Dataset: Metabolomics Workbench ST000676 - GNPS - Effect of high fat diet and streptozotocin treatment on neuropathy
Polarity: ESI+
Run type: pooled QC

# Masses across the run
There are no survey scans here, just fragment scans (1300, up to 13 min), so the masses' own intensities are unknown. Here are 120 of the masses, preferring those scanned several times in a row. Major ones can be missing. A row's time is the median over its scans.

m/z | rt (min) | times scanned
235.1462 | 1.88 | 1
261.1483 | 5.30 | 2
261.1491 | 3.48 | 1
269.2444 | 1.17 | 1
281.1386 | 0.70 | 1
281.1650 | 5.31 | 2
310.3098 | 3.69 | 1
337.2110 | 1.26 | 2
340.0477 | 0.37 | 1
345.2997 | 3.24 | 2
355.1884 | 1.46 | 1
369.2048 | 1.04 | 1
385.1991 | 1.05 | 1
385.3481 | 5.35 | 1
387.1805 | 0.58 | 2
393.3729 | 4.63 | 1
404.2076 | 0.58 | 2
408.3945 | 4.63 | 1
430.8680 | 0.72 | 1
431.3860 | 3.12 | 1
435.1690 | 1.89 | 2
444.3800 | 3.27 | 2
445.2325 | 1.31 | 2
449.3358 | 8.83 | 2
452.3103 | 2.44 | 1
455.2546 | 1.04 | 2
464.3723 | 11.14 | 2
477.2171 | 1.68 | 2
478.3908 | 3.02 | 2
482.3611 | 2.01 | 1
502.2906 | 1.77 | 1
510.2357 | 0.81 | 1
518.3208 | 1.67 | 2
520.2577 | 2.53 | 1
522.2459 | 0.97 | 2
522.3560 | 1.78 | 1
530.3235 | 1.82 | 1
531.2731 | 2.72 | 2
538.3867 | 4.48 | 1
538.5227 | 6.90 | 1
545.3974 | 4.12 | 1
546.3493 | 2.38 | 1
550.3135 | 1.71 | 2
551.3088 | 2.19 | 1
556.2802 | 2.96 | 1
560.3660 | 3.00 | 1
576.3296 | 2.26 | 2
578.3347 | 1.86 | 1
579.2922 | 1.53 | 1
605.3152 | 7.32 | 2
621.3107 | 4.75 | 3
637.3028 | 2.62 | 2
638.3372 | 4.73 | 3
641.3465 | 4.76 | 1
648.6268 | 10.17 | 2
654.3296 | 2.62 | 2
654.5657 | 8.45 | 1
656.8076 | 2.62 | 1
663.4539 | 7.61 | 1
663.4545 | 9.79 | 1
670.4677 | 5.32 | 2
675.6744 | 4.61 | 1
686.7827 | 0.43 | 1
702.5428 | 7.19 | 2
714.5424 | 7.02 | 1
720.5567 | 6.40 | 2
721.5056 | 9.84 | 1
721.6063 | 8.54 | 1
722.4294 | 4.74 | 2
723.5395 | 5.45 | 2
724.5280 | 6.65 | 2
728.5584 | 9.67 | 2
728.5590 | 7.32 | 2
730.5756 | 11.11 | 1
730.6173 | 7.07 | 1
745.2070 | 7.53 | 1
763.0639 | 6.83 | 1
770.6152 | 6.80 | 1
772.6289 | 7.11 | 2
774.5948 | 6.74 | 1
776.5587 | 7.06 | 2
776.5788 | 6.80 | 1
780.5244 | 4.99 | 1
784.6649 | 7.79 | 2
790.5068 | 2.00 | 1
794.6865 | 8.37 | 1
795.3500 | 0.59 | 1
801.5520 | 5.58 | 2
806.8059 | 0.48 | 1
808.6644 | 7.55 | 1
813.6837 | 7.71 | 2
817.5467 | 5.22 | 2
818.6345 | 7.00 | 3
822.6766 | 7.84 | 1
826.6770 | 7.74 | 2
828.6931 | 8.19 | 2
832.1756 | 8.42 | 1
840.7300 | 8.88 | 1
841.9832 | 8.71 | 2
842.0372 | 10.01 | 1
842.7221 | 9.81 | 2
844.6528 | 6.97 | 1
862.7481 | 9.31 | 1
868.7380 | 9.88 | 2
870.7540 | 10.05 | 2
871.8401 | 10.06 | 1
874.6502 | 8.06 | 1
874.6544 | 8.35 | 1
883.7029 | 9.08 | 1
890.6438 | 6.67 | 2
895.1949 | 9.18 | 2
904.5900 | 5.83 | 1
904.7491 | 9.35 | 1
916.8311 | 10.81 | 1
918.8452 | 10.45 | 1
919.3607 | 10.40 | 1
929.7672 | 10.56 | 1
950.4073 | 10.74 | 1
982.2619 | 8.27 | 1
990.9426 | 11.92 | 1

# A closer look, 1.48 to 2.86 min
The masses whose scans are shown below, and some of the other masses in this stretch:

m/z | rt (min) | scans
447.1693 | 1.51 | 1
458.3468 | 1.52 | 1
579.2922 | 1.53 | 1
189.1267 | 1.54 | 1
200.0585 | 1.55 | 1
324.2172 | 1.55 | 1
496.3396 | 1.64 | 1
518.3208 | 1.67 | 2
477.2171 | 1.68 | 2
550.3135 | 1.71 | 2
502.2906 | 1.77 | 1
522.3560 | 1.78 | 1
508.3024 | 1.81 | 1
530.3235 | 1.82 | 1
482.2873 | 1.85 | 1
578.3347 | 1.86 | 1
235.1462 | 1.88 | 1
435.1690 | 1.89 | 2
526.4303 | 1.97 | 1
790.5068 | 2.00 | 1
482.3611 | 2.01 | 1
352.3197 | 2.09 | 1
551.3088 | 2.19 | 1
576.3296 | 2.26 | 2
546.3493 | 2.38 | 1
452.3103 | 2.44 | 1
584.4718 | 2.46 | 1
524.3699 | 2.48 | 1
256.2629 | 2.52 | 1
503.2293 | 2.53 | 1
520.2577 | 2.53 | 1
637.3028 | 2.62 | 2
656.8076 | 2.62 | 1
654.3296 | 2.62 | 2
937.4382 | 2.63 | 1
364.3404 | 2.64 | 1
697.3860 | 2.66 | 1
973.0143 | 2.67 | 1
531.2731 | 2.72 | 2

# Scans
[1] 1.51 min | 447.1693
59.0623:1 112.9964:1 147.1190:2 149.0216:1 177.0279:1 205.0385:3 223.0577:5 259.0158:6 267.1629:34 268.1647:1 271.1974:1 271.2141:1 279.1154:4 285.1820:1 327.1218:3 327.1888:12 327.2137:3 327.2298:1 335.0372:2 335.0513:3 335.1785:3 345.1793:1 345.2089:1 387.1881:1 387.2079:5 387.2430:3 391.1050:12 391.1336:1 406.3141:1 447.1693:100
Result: Neutral losses: C4H8 to 391.1050. Candidate ion formulas, none certain: C21H27N4O5S+, score 0.15. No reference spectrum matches.

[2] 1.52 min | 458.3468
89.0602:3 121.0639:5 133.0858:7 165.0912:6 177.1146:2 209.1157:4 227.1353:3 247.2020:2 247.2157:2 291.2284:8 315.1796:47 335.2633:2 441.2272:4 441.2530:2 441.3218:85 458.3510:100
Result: Neutral losses: NH3 to 441.3218. Candidate ion formulas, none certain: C25H48NO6+, score 0.89. The first would be C25H44O6 as [M+NH4]+. Under C25H48NO6+: fragment formulas: 441.3218 C25H45O6+, 315.1796 C16H27O6+, 209.1157 C12H17O3+, 165.0912 C10H13O2+, 121.0639 C8H9O+. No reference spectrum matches.

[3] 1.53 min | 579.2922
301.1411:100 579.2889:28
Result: Tentative composition C32H44NaO8+.
Annotated peaks:
- 301.1411 = C16H22NaO4+
- 579.2889 = precursor

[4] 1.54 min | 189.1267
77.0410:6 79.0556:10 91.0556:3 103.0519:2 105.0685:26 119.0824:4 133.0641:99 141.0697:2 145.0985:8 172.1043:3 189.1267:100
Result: Tentative composition C13H17O+. Another ion of the same compound would help confirm this.
Annotated peaks:
- 133.0641 = C9H9O+ loss of C4H8
- 189.1267 = precursor

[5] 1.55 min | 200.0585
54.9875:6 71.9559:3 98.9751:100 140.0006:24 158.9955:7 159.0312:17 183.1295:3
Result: Likely calcium adduct ion: CaC7H14NO3+.

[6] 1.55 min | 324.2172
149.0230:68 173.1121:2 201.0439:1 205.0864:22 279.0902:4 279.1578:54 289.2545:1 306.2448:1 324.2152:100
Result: Composition C18H30NO4+; not identified further. A better scan would help confirm this.
Annotated peaks:
- 149.0230 = C8H5O3+
- 279.1578 = C16H23O4+ loss of C2H7N
- 324.2152 = precursor

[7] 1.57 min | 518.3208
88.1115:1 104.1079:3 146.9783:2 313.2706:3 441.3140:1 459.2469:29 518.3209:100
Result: A weak lead: LPC 16:0, C24H50NO7P, [M+Na]+.
Annotated peaks:
- 459.2469 = C21H41NaO7P+ loss of C3H9N
- 518.3209 = precursor

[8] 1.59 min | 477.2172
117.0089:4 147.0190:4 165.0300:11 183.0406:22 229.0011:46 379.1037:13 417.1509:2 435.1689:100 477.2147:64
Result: Tentative composition C22H39O7P2+.
Annotated peaks:
- 165.0300 = C5H10O4P+
- 229.0011 = C5H11O6P2+
- 435.1689 = C19H33O7P2+ loss of C3H6
- 477.2147 = precursor

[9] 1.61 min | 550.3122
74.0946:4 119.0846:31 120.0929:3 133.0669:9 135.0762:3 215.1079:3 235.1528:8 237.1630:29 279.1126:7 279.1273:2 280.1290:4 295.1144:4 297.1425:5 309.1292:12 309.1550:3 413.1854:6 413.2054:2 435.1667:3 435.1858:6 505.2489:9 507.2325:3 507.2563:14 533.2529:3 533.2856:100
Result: Neutral losses: NH3 to 533.2856. Candidate ion formulas, none certain: C28H44N3O8+, score 0.80; C32H44N3O3S+, score 0.12. Under C28H44N3O8+: assigned product ions: 533.2856 C28H41N2O8+, 309.1292 C11H21N2O8+, 297.1425 C14H21N2O5+, 295.1144 C10H19N2O8+, 280.1290 C13H18N3O4+, 279.1126 C17H15N2O2+, 237.1630 C18H21+, 235.1528 C11H23O5+, 119.0846 C9H11+. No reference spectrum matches.

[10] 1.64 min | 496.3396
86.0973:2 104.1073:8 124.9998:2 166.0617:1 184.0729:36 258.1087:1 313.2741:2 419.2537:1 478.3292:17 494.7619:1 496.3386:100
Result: Comes out with scan 7, and the two masses fit one molecule, C24H50NO7P, as [M+Na]+ there and [M+H]+ here. LPC 16:0, C24H50NO7P, [M+H]+; lysophosphatidylcholine by its class-specific fragments.
Annotated peaks:
- 104.1073 = C5H14NO+
- 124.9998 = C2H6O4P+
- 184.0729 = C5H15NO4P+
- 313.2741 = C19H37O3+ loss of C5H14NO4P
- 478.3292 = C24H49NO6P+ loss of H2O
- 496.3386 = precursor

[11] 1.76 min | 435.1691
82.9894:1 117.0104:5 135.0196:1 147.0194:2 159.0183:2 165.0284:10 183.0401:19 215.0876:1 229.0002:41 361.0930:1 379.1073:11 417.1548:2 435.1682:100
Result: Tentative composition C19H33O7P2+. A better scan would help confirm this.

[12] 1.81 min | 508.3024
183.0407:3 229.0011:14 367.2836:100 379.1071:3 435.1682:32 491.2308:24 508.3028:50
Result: Composition C24H47NO8P+; not identified further.
Annotated peaks:
- 367.2836 = C22H39O4+ loss of C2H8NO4P
- 508.3028 = precursor

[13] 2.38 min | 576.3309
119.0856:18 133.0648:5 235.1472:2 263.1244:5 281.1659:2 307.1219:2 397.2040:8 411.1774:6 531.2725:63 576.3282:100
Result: Neutral losses: C2H7N to 531.2725. Fragments with one fitting formula: 119.0856 C9H11+. No confident formula. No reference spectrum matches.

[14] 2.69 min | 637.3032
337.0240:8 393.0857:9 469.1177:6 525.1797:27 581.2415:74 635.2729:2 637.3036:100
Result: Tentative composition C33H51O8P2+. Another ion of the same compound would help confirm this.
Annotated peaks:
- 393.0857 = C15H23O8P2+
- 469.1177 = C21H27O8P2+ loss of C12H24
- 525.1797 = C25H35O8P2+ loss of C8H16
- 581.2415 = C29H43O8P2+ loss of C4H8
- 637.3036 = precursor

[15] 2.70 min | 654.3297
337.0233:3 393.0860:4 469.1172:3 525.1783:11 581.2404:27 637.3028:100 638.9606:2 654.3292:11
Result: Tentatively CC(C)(C)c1ccc(OP2(=O)OCC3(CO2)COP(=O)(Oc2ccc(C(C)(C)C)cc2C(C)(C)C)OC3)c(C(C)(C)C)c1 (C33H50O8P2, [M+NH4]+).
Possible structures for C33H50O8P2 [M+NH4]+ (probability):
- CC(C)(C)c1ccc(OP2(=O)OCC3(CO2)COP(=O)(Oc2ccc(C(C)(C)C)cc2C(C)(C)C)OC3)c(C(C)(C)C)c1 (0.63)
- not listed (0.37)
Annotated peaks:
- 393.0860 = C15H23O8P2+
- 525.1783 = C25H35O8P2+ loss of C8H19N
- 581.2404 = C29H43O8P2+ loss of C4H11N
- 637.3028 = C33H51O8P2+ loss of NH3
- 654.3292 = precursor

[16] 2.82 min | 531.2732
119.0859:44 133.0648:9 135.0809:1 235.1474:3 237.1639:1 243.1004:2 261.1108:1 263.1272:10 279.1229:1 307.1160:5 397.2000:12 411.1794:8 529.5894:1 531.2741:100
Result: Tentative composition C33H39O6+. Another ion of the same compound would help confirm this.
Annotated peaks:
- 119.0859 = C9H11+
- 133.0648 = C9H9O+
- 235.1474 = C18H19+
- 243.1004 = C15H15O3+
- 263.1272 = C15H19O4+
- 307.1160 = C16H19O6+
- 397.2000 = C24H29O5+ loss of C9H10O
- 411.1794 = C24H27O6+ loss of C9H12
- 531.2741 = precursor

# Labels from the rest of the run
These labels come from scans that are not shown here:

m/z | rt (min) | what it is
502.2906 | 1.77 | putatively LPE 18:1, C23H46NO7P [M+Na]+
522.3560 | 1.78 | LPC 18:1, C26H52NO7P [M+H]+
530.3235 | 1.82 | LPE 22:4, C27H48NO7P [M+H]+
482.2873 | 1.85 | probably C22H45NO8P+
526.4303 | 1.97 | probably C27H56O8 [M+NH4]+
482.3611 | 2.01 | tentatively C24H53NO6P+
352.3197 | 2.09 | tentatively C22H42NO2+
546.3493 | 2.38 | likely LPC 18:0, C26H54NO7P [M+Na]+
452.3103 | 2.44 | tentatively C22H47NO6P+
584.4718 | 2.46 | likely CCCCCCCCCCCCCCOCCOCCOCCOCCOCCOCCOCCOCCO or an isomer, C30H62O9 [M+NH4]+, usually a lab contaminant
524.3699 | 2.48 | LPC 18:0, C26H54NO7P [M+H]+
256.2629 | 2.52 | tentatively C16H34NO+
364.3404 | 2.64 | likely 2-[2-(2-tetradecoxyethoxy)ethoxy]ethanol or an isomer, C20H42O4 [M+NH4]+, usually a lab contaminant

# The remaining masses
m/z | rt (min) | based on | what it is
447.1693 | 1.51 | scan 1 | unknown
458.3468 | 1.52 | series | probably an ethoxylated polymer, one of a series with steps of C2H4O
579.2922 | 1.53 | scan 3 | tentatively C32H44NaO8+
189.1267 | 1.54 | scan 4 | tentatively C13H17O+
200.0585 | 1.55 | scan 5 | probably a calcium adduct ion
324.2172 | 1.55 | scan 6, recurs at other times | probably C18H30NO4+ (perhaps background, or a peak's tail)
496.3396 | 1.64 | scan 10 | LPC 16:0, C24H50NO7P [M+H]+
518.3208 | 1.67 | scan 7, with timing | probably [M+Na]+ of the molecule that gives 496.3396 (LPC 16:0)
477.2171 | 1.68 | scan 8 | tentatively C22H39O7P2+
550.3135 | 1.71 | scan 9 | unknown
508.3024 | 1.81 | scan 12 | C24H47NO8P+
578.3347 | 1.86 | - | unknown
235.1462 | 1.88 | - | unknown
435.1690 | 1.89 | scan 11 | tentatively C19H33O7P2+
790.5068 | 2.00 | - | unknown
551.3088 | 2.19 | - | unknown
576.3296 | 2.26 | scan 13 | unknown
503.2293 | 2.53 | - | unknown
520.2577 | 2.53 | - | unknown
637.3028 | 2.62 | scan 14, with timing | probably [M+H]+ of the molecule that gives 654.3296 (C33H50O8P2), usually a lab contaminant
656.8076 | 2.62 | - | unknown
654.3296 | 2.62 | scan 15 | tentatively CC(C)(C)c1ccc(OP2(=O)OCC3(CO2)COP(=O)(Oc2ccc(C(C)(C)C)cc2C(C)(C)C)OC3)c(C(C)(C)C)c1, C33H50O8P2 [M+NH4]+, usually a lab contaminant
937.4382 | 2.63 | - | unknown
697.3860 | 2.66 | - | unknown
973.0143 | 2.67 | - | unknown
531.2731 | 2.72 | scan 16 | tentatively C33H39O6+

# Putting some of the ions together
- At 1.64 min, 2 masses probably come from one molecule, LPC 16:0 (C24H50NO7P): 496.3396 [M+H]+ and 518.3208 [M+Na]+.
- At 2.62 min, 2 masses probably come from one molecule, tentatively CC(C)(C)c1ccc(OP2(=O)OCC3(CO2)COP(=O)(Oc2ccc(C(C)(C)C)cc2C(C)(C)C)OC3)c(C(C)(C)C)c1 (C33H50O8P2), usually a lab contaminant: 654.3296 [M+NH4]+ and 637.3028 [M+H]+.